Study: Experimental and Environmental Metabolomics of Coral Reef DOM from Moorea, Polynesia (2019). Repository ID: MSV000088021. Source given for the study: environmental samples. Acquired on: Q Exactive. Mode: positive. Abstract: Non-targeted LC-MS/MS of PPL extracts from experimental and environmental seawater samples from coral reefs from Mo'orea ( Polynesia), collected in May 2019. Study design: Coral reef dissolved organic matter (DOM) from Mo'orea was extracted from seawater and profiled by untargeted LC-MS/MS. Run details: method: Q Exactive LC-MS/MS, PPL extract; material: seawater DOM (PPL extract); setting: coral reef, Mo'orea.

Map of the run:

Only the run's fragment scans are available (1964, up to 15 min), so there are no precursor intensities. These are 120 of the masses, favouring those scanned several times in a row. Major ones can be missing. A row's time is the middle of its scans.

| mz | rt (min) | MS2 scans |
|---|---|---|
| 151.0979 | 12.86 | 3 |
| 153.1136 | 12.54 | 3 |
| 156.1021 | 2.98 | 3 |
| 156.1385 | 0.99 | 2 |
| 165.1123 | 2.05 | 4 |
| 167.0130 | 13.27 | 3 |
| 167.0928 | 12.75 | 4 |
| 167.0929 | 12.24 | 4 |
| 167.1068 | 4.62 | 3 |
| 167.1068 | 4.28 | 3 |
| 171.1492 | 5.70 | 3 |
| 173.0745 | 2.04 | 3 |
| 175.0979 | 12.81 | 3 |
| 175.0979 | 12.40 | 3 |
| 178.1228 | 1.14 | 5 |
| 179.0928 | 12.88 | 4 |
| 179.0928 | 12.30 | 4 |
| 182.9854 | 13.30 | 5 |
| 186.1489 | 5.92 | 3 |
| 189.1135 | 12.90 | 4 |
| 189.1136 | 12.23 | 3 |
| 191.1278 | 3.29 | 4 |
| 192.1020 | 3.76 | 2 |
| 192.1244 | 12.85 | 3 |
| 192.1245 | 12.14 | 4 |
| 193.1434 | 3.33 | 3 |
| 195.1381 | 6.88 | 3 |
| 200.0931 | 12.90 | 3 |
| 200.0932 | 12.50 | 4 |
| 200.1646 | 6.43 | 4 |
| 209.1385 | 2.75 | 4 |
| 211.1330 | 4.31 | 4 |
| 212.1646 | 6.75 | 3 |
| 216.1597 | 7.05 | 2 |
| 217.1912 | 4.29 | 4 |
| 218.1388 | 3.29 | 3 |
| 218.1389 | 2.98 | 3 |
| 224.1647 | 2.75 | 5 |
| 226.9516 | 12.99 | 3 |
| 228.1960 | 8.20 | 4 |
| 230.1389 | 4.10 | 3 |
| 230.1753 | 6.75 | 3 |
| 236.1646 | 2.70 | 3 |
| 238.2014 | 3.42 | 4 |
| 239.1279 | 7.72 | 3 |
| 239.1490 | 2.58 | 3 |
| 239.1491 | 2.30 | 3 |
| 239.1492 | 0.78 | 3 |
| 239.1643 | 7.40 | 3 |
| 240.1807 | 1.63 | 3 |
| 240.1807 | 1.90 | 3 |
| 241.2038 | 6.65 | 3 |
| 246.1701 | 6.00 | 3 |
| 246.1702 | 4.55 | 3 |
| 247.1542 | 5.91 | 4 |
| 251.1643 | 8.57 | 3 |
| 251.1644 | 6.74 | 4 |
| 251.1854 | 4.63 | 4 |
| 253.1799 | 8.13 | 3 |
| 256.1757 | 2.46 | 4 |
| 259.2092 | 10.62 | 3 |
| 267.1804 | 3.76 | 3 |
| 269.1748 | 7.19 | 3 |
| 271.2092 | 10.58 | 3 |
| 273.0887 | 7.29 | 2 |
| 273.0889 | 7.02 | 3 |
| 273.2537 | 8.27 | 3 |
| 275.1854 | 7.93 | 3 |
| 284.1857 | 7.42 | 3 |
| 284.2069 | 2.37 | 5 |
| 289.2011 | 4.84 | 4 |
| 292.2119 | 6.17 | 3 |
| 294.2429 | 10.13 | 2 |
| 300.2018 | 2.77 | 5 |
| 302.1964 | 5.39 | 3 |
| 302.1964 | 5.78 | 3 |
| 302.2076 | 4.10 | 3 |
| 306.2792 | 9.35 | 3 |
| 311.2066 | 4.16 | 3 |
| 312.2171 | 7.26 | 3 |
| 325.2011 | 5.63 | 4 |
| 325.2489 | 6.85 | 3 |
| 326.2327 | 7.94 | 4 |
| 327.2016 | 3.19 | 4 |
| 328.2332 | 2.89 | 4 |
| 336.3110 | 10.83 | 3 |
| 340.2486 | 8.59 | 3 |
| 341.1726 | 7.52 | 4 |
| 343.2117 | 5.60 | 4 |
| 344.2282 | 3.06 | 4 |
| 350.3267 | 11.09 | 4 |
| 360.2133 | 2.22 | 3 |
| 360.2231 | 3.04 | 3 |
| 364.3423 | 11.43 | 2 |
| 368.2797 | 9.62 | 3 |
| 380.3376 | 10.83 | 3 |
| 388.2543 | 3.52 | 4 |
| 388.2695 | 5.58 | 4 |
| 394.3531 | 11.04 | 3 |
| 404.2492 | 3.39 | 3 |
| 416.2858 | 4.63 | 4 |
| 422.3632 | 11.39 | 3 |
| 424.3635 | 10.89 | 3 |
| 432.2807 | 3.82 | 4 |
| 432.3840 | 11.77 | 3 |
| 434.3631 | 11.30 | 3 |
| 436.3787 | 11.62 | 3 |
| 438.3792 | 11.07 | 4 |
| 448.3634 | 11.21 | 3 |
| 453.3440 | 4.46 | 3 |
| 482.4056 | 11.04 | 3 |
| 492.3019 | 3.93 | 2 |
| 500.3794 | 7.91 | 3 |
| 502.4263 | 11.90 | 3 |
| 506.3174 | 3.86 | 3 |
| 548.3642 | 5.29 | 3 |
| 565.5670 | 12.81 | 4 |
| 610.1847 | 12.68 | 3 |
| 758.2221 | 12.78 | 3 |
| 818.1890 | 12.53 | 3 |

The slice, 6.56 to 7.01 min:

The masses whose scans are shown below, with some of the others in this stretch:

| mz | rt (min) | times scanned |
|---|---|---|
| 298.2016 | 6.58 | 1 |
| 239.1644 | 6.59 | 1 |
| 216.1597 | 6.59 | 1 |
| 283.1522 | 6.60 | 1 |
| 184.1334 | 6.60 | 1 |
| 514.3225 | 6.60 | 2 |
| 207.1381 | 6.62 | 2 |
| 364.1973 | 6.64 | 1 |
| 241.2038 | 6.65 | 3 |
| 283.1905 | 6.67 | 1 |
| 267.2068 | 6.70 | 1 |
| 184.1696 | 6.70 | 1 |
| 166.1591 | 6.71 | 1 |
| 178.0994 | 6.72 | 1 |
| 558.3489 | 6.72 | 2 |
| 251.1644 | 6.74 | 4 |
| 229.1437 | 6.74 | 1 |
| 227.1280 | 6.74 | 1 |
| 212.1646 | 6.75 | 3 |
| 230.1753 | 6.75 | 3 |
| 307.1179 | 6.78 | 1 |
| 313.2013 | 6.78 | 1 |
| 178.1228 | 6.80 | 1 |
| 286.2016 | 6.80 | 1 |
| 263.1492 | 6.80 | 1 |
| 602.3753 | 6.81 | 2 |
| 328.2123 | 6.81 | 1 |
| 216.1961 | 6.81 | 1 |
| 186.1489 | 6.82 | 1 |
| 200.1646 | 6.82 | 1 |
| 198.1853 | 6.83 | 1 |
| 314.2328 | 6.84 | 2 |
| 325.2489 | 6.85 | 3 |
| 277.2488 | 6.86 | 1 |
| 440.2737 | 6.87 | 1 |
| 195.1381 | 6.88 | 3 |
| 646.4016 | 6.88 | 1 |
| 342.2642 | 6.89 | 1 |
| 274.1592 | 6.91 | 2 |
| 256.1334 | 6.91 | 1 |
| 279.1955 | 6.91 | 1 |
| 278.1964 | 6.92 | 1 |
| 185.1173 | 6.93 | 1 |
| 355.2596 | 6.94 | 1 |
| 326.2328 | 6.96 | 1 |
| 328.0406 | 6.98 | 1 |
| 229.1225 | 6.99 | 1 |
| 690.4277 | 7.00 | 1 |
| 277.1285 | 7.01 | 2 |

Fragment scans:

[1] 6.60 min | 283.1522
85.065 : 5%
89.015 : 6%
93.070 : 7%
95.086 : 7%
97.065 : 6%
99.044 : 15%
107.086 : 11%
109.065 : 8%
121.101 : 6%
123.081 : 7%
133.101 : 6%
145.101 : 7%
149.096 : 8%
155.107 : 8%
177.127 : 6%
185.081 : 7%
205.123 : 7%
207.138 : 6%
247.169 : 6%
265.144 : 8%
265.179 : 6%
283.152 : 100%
Low-mass fragments fit 155.107 C9H15O2+, 145.101 C11H13+, 133.101 C10H13+, 121.101 C9H13+, 109.065 C7H9O+, 107.086 C8H11+, 99.044 C5H7O2+, 97.065 C6H9O+, 95.086 C7H11+, 93.070 C7H9+, 85.065 C5H9O+. No confident formula. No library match.

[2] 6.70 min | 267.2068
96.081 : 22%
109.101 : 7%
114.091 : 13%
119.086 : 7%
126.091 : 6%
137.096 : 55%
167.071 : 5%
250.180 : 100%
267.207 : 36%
The ion is C15H27N2O2+.
Peaks:
- 267.207 C15H27N2O2+ (precursor)
- 250.180 C15H24NO2+ (loss of NH3)
- 137.096 C9H13O+
- 126.091 C7H12NO+
- 119.086 C9H11+
- 114.091 C6H12NO+
- 109.101 C8H13+
- 96.081 C6H10N+

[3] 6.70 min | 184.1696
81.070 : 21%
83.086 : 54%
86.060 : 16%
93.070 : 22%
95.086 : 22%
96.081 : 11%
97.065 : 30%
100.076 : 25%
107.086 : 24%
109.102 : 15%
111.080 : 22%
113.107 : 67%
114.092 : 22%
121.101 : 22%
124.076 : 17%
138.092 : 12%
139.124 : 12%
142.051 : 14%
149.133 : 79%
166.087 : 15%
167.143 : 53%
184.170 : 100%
The ion is C11H22NO+.
Peaks:
- 184.170 C11H22NO+ (precursor)
- 167.143 C11H19O+ (loss of NH3)
- 149.133 C11H17+ (loss of H2O + NH3)
- 121.101 C9H13+
- 114.092 C6H12NO+ (loss of C5H10)
- 111.080 C7H11O+ (loss of C4H11N)
- 109.102 C8H13+ (loss of C3H9NO)
- 107.086 C8H11+
- 100.076 C5H10NO+ (loss of C6H12)
- 97.065 C6H9O+ (loss of C5H13N)
- 96.081 C6H10N+ (loss of C5H12O)
- 95.086 C7H11+ (loss of C4H11NO)
- 93.070 C7H9+
- 86.060 C4H8NO+ (loss of C7H14)
- 83.086 C6H11+
- 81.070 C6H9+
Chance of each structure for C11H23NO2 [M+H-H2O]+:
- 3-hydroxyundecanamide, CCCCCCCCC(O)CC(N)=O (0.05)
- other (0.95)

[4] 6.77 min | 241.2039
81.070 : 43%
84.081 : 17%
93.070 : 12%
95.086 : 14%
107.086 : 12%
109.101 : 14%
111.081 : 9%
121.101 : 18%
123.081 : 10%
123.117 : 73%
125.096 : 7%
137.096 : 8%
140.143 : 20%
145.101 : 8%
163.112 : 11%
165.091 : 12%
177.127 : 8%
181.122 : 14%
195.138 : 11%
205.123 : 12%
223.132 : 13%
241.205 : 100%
Low-mass fragments fit 140.143 C9H18N+, 84.081 C5H10N+. Commonly read as 84.081 (lysine or pipecolate immonium), though other structures fit. No confident formula. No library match.

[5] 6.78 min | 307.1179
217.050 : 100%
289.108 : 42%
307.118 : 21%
Likely formula C16H18O6 ([M+H]+, ion C16H19O6+).
Peaks:
- 307.118 C16H19O6+ (precursor)
- 289.108 C16H17O5+ (loss of H2O)
- 217.050 C12H9O4+ (loss of C4H10O2)

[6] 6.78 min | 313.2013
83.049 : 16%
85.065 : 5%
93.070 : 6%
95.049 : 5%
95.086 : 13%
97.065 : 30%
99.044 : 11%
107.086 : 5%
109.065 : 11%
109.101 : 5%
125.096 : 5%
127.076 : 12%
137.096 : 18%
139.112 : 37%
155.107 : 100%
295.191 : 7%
The ion is C17H29O5+.
Peaks:
- 295.191 C17H27O4+ (loss of H2O)
- 155.107 C9H15O2+
- 139.112 C9H15O+
- 137.096 C9H13O+
- 127.076 C7H11O2+
- 125.096 C8H13O+
- 109.101 C8H13+
- 109.065 C7H9O+
- 107.086 C8H11+
- 99.044 C5H7O2+
- 97.065 C6H9O+
- 95.086 C7H11+
- 95.049 C6H7O+
- 93.070 C7H9+
- 85.065 C5H9O+
- 83.049 C5H7O+

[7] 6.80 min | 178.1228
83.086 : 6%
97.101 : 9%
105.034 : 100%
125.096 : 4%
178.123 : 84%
The ion is C11H16NO+.
Peaks:
- 178.123 C11H16NO+ (precursor)
- 125.096 C8H13O+ (loss of C3H3N)
- 105.034 C7H5O+ (loss of C4H11N)
- 97.101 C7H13+ (loss of C4H3NO)
- 83.086 C6H11+ (loss of C5H5NO)

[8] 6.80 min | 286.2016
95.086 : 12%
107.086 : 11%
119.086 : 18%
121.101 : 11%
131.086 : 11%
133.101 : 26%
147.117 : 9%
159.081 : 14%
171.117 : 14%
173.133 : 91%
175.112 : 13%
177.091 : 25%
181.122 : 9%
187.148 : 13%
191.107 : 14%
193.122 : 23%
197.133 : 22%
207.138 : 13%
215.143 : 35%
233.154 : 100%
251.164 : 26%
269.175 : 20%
The ion is C15H28NO4+.
Peaks:
- 269.175 C15H25O4+ (loss of NH3)
- 251.164 C15H23O3+ (loss of H2O + NH3)
- 233.154 C15H21O2+ (loss of 2 H2O + NH3)
- 215.143 C15H19O+
- 207.138 C13H19O2+
- 197.133 C15H17+
- 193.122 C12H17O2+
- 191.107 C12H15O2+
- 187.148 C14H19+
- 181.122 C11H17O2+
- 175.112 C12H15O+
- 173.133 C13H17+
- 171.117 C13H15+
- 147.117 C11H15+
- 133.101 C10H13+
- 131.086 C10H11+
- 121.101 C9H13+
- 119.086 C9H11+
- 107.086 C8H11+
- 95.086 C7H11+

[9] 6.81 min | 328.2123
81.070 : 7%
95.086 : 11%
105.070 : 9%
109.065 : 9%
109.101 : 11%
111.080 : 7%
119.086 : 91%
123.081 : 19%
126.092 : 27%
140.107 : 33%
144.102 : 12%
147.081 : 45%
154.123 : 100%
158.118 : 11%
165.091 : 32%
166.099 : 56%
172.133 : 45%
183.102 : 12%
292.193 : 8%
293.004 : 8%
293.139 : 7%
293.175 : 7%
The ion is C17H30NO5+.
Peaks:
- 293.175 C17H25O4+ (loss of H2O + NH3)
- 183.102 C10H15O3+
- 172.133 C9H18NO2+
- 166.099 C10H14O2+•
- 165.091 C10H13O2+
- 158.118 C8H16NO2+
- 154.123 C9H16NO+
- 147.081 C10H11O+
- 144.102 C7H14NO2+
- 140.107 C8H14NO+
- 126.092 C7H12NO+
- 123.081 C8H11O+
- 119.086 C9H11+
- 111.080 C7H11O+
- 109.101 C8H13+
- 109.065 C7H9O+
- 105.070 C8H9+
- 95.086 C7H11+
- 81.070 C6H9+

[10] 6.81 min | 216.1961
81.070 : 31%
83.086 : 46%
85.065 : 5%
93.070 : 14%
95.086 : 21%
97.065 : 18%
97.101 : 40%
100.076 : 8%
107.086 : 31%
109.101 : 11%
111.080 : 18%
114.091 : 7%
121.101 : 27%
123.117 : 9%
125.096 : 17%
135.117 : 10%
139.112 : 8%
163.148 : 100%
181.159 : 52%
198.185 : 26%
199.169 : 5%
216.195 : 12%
The ion is C12H26NO2+.
Peaks:
- 216.195 C12H26NO2+ (precursor)
- 199.169 C12H23O2+ (loss of NH3)
- 198.185 C12H24NO+ (loss of H2O)
- 181.159 C12H21O+ (loss of H2O + NH3)
- 163.148 C12H19+ (loss of 2 H2O + NH3)
- 139.112 C9H15O+
- 135.117 C10H15+
- 123.117 C9H15+
- 121.101 C9H13+
- 114.091 C6H12NO+
- 111.080 C7H11O+
- 109.101 C8H13+
- 107.086 C8H11+
- 100.076 C5H10NO+
- 97.101 C7H13+
- 97.065 C6H9O+
- 95.086 C7H11+
- 93.070 C7H9+
- 85.065 C5H9O+
- 83.086 C6H11+
- 81.070 C6H9+

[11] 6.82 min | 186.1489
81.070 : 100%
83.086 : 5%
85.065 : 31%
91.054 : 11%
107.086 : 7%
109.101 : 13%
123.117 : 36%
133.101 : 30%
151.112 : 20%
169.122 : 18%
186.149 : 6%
The ion is C10H20NO2+.
Peaks:
- 186.149 C10H20NO2+ (precursor)
- 169.122 C10H17O2+ (loss of NH3)
- 151.112 C10H15O+ (loss of H2O + NH3)
- 133.101 C10H13+ (loss of 2 H2O + NH3)
- 123.117 C9H15+ (loss of CH5NO2)
- 109.101 C8H13+ (loss of C2H7NO2)
- 107.086 C8H11+
- 91.054 C7H7+
- 85.065 C5H9O+
- 83.086 C6H11+
- 81.070 C6H9+

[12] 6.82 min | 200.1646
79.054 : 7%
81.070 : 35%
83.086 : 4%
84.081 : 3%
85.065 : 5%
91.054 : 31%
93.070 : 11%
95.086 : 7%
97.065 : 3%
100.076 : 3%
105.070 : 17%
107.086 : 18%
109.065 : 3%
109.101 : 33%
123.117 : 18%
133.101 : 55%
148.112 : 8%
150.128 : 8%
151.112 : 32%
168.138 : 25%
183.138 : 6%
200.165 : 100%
The ion is C11H22NO2+.
Peaks:
- 200.165 C11H22NO2+ (precursor)
- 183.138 C11H19O2+ (loss of NH3)
- 168.138 C10H18NO+ (loss of CH4O)
- 151.112 C10H15O+
- 150.128 C10H16N+
- 148.112 C10H14N+
- 133.101 C10H13+
- 123.117 C9H15+ (loss of C2H7NO2)
- 109.101 C8H13+ (loss of C3H9NO2)
- 109.065 C7H9O+
- 107.086 C8H11+
- 105.070 C8H9+
- 100.076 C5H10NO+
- 97.065 C6H9O+
- 95.086 C7H11+
- 93.070 C7H9+
- 91.054 C7H7+
- 85.065 C5H9O+
- 84.081 C5H10N+
- 83.086 C6H11+
- 81.070 C6H9+
- 79.054 C6H7+

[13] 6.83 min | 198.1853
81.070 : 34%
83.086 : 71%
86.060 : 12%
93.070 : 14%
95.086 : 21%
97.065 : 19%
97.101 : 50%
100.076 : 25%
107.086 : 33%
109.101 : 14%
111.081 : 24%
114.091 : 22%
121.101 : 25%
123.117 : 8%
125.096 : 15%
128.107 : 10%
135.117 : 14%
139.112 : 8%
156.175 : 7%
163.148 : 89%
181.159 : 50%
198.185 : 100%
The ion is C12H24NO+.
Peaks:
- 198.185 C12H24NO+ (precursor)
- 181.159 C12H21O+ (loss of NH3)
- 163.148 C12H19+ (loss of H2O + NH3)
- 156.175 C10H22N+ (loss of C2H2O)
- 139.112 C9H15O+ (loss of C3H9N)
- 135.117 C10H15+
- 128.107 C7H14NO+ (loss of C5H10)
- 125.096 C8H13O+ (loss of C4H11N)
- 123.117 C9H15+ (loss of C3H9NO)
- 121.101 C9H13+
- 114.091 C6H12NO+ (loss of C6H12)
- 111.081 C7H11O+ (loss of C5H13N)
- 109.101 C8H13+ (loss of C4H11NO)
- 107.086 C8H11+
- 100.076 C5H10NO+ (loss of C7H14)
- 97.101 C7H13+
- 97.065 C6H9O+
- 95.086 C7H11+
- 93.070 C7H9+
- 86.060 C4H8NO+
- 83.086 C6H11+
- 81.070 C6H9+

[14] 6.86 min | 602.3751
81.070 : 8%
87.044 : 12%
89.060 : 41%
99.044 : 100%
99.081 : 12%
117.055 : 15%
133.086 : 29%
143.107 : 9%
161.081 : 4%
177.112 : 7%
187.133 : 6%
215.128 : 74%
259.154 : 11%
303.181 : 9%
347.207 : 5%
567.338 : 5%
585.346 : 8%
Likely formula C27H52O13 ([M+NH4]+, ion C27H56NO13+).
Peaks:
- 567.338 C27H51O12+ (loss of H2O + NH3)
- 303.181 C15H27O6+
- 259.154 C13H23O5+
- 215.128 C11H19O4+
- 187.133 C10H19O3+
- 177.112 C8H17O4+
- 161.081 C7H13O4+
- 143.107 C8H15O2+
- 133.086 C6H13O3+
- 117.055 C5H9O3+
- 99.081 C6H11O+
- 99.044 C5H7O2+
- 89.060 C4H9O2+
- 87.044 C4H7O2+
- 81.070 C6H9+

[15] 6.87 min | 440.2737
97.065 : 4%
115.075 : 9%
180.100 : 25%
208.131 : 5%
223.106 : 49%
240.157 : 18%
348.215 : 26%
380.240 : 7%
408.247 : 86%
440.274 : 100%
Mass differences fit CH4O to 408.247. Low-mass fragments fit 115.075 C6H11O2+, 97.065 C6H9O+. No confident formula. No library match.

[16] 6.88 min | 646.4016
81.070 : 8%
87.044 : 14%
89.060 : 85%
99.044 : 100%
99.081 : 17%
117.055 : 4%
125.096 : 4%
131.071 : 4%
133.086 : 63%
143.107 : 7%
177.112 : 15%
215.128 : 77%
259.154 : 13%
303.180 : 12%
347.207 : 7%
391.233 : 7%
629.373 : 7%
Likely formula C29H56O14 ([M+NH4]+, ion C29H60NO14+).
Peaks:
- 347.207 C17H31O7+
- 303.180 C15H27O6+
- 259.154 C13H23O5+
- 215.128 C11H19O4+
- 177.112 C8H17O4+
- 143.107 C8H15O2+
- 133.086 C6H13O3+
- 131.071 C6H11O3+
- 125.096 C8H13O+
- 117.055 C5H9O3+
- 99.081 C6H11O+
- 99.044 C5H7O2+
- 89.060 C4H9O2+
- 87.044 C4H7O2+
- 81.070 C6H9+
Chance of each structure for C29H56O14 [M+NH4]+:
- C#CCOCCOCCOCCOCCOCCOCCOCCOCCOCCOCCOCCOCCOCCO (0.21)
- other (0.79)

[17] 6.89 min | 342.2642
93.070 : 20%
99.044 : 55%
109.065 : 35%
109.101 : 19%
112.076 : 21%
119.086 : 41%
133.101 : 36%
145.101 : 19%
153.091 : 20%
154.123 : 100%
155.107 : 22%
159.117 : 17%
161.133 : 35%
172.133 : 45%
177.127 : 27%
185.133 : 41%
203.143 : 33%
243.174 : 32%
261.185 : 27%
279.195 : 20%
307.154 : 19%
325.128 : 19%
The ion is C19H36NO4+. Another ion of the same compound would help confirm this.
Peaks:
- 279.195 C17H27O3+
- 261.185 C17H25O2+
- 243.174 C17H23O+
- 185.133 C14H17+
- 177.127 C12H17O+
- 172.133 C9H18NO2+
- 161.133 C12H17+
- 159.117 C12H15+
- 155.107 C9H15O2+
- 154.123 C9H16NO+
- 153.091 C9H13O2+
- 145.101 C11H13+
- 133.101 C10H13+
- 119.086 C9H11+
- 112.076 C6H10NO+
- 109.101 C8H13+
- 109.065 C7H9O+
- 99.044 C5H7O2+
- 93.070 C7H9+

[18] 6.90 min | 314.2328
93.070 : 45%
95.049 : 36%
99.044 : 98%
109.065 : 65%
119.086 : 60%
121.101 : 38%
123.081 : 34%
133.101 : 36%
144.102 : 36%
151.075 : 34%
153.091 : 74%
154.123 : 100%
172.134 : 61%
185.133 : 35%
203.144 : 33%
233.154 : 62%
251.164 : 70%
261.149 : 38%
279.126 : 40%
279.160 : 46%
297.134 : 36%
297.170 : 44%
Tentative composition C17H32NO4+.
Peaks:
- 251.164 C15H23O3+
- 233.154 C15H21O2+
- 203.144 C14H19O+
- 185.133 C14H17+
- 172.134 C9H18NO2+
- 154.123 C9H16NO+
- 153.091 C9H13O2+
- 151.075 C9H11O2+
- 133.101 C10H13+
- 123.081 C8H11O+
- 121.101 C9H13+
- 119.086 C9H11+
- 109.065 C7H9O+
- 99.044 C5H7O2+
- 95.049 C6H7O+
- 93.070 C7H9+

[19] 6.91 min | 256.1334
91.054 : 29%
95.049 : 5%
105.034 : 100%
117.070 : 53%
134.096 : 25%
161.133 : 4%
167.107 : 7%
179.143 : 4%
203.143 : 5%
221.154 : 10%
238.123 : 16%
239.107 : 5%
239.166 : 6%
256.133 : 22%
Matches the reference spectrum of N-Benzoyl-L-phenylalaninol. Formula C16H17NO2, ion [M+H]+, structure O=C(NC(CO)Cc1ccccc1)c1ccccc1.
Peaks:
- 256.133 C16H18NO2+ (precursor)
- 239.107 C16H15O2+ (loss of NH3)
- 238.123 C16H16NO+ (loss of H2O)
- 134.096 C9H12N+
- 117.070 C9H9+
- 105.034 C7H5O+ benzoyl
- 95.049 C6H7O+
- 91.054 C7H7+ benzyl/tropylium

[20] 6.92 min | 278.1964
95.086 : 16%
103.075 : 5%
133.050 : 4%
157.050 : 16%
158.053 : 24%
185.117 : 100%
Likely formula C13H24O5 ([M+NH4]+, ion C13H28NO5+).
Peaks:
- 185.117 C10H17O3+
- 133.050 C5H9O4+
- 103.075 C5H11O2+
- 95.086 C7H11+
Chance of each structure for C13H24O5 [M+NH4]+:
- COCCOCCOC(=O)CCCCCC(C)=O (in silico) (0.12)
- COCCOCCOC(=O)CCCCCCC=O (in silico) (0.05)
- other (0.83)

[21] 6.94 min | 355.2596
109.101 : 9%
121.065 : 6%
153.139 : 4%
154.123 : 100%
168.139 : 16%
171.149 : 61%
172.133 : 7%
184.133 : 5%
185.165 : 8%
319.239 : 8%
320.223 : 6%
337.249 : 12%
Likely formula C19H34N2O4 ([M+H]+, ion C19H35N2O4+).
Peaks:
- 337.249 C19H33N2O3+ (loss of H2O)
- 320.223 C19H30NO3+ (loss of H2O + NH3)
- 319.239 C19H31N2O2+ (loss of 2 H2O)
- 185.165 C10H21N2O+
- 184.133 C10H18NO2+
- 172.133 C9H18NO2+
- 171.149 C9H19N2O+
- 168.139 C10H18NO+
- 154.123 C9H16NO+
- 153.139 C9H17N2+
- 121.065 C8H9O+
- 109.101 C8H13+

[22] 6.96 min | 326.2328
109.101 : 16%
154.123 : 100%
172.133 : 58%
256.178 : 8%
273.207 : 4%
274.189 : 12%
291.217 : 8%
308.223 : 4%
The ion is C18H32NO4+.
Peaks:
- 308.223 C18H30NO3+ (loss of H2O)
- 273.207 C15H29O4+ (loss of C3H3N)
- 172.133 C9H18NO2+
- 154.123 C9H16NO+
- 109.101 C8H13+

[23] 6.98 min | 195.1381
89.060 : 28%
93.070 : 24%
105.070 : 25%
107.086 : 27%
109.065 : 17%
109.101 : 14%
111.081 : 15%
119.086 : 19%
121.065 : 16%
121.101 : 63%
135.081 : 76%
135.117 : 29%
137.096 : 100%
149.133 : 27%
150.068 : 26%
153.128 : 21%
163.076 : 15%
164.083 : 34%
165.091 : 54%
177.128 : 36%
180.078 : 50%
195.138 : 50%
The ion is C12H19O2+.
Peaks:
- 195.138 C12H19O2+ (precursor)
- 177.128 C12H17O+ (loss of H2O)
- 165.091 C10H13O2+ (loss of C2H6)
- 153.128 C10H17O+ (loss of C2H2O)
- 149.133 C11H17+ (loss of CH2O2)
- 137.096 C9H13O+ (loss of C3H6O)
- 135.117 C10H15+ (loss of C2H4O2)
- 135.081 C9H11O+ (loss of C3H8O)
- 121.101 C9H13+ (loss of C3H6O2)
- 121.065 C8H9O+ (loss of C4H10O)
- 119.086 C9H11+ (loss of C3H8O2)
- 111.081 C7H11O+ (loss of C5H8O)
- 109.101 C8H13+ (loss of C4H6O2)
- 109.065 C7H9O+ (loss of C5H10O)
- 107.086 C8H11+ (loss of C4H8O2)
- 105.070 C8H9+ (loss of C4H10O2)
- 93.070 C7H9+

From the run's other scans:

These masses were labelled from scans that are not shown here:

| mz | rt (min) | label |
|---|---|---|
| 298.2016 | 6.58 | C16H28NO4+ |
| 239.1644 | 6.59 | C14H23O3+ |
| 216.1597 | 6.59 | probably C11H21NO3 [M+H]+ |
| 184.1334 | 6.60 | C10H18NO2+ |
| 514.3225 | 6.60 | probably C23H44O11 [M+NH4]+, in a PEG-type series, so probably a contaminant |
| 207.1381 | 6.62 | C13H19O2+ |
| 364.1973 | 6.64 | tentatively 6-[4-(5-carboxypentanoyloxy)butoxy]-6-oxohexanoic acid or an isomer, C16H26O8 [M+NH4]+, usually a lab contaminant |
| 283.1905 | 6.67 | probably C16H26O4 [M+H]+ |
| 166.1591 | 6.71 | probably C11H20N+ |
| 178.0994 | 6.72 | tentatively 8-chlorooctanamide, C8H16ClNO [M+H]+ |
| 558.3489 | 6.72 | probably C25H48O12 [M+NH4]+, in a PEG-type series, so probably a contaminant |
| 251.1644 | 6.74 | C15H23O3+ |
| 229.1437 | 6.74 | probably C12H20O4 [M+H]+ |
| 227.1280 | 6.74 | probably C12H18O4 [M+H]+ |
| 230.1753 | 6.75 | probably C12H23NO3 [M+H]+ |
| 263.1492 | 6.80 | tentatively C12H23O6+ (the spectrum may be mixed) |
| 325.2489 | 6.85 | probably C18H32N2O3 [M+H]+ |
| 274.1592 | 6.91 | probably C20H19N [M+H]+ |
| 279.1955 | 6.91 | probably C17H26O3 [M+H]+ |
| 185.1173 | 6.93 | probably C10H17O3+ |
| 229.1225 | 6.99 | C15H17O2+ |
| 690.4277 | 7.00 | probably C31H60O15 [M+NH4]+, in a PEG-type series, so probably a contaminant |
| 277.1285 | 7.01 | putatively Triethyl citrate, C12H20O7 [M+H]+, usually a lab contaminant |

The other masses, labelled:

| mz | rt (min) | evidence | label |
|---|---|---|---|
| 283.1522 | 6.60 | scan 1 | not assigned |
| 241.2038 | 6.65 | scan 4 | not assigned |
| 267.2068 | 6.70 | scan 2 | C15H27N2O2+ |
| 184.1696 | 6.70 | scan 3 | C11H22NO+ |
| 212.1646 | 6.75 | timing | probably [M+H-H2O]+ of the molecule that gives 230.1753 (C12H23NO3) |
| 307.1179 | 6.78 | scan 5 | probably C16H18O6 [M+H]+ |
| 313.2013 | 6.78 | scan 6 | C17H29O5+ |
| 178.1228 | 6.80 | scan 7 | C11H16NO+ |
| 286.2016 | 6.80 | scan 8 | C15H28NO4+ |
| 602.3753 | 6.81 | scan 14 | probably C27H52O13 [M+NH4]+, in a PEG-type series, so probably a contaminant |
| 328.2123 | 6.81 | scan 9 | C17H30NO5+ |
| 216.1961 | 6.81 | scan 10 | C12H26NO2+ |
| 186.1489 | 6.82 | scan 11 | C10H20NO2+ |
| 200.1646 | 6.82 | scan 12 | C11H22NO2+ |
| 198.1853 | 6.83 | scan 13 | C12H24NO+ |
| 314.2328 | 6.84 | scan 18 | tentatively C17H32NO4+ |
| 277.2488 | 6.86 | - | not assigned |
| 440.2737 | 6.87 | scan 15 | not assigned |
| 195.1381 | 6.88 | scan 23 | C12H19O2+ |
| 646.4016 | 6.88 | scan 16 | probably C29H56O14 [M+NH4]+, in a PEG-type series, so probably a contaminant |
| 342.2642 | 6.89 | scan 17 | probably C19H36NO4+ |
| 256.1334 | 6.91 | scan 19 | putatively N-Benzoyl-L-phenylalaninol, C16H17NO2 [M+H]+ |
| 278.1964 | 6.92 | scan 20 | probably C13H24O5 [M+NH4]+ |
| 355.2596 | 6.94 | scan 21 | probably C19H34N2O4 [M+H]+ |
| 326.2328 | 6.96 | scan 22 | C18H32NO4+ |
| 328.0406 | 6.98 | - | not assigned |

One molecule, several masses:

- At 6.75 min, 2 masses probably come from one molecule, C12H23NO3: 230.1753 [M+H]+ and 212.1646 [M+H-H2O]+.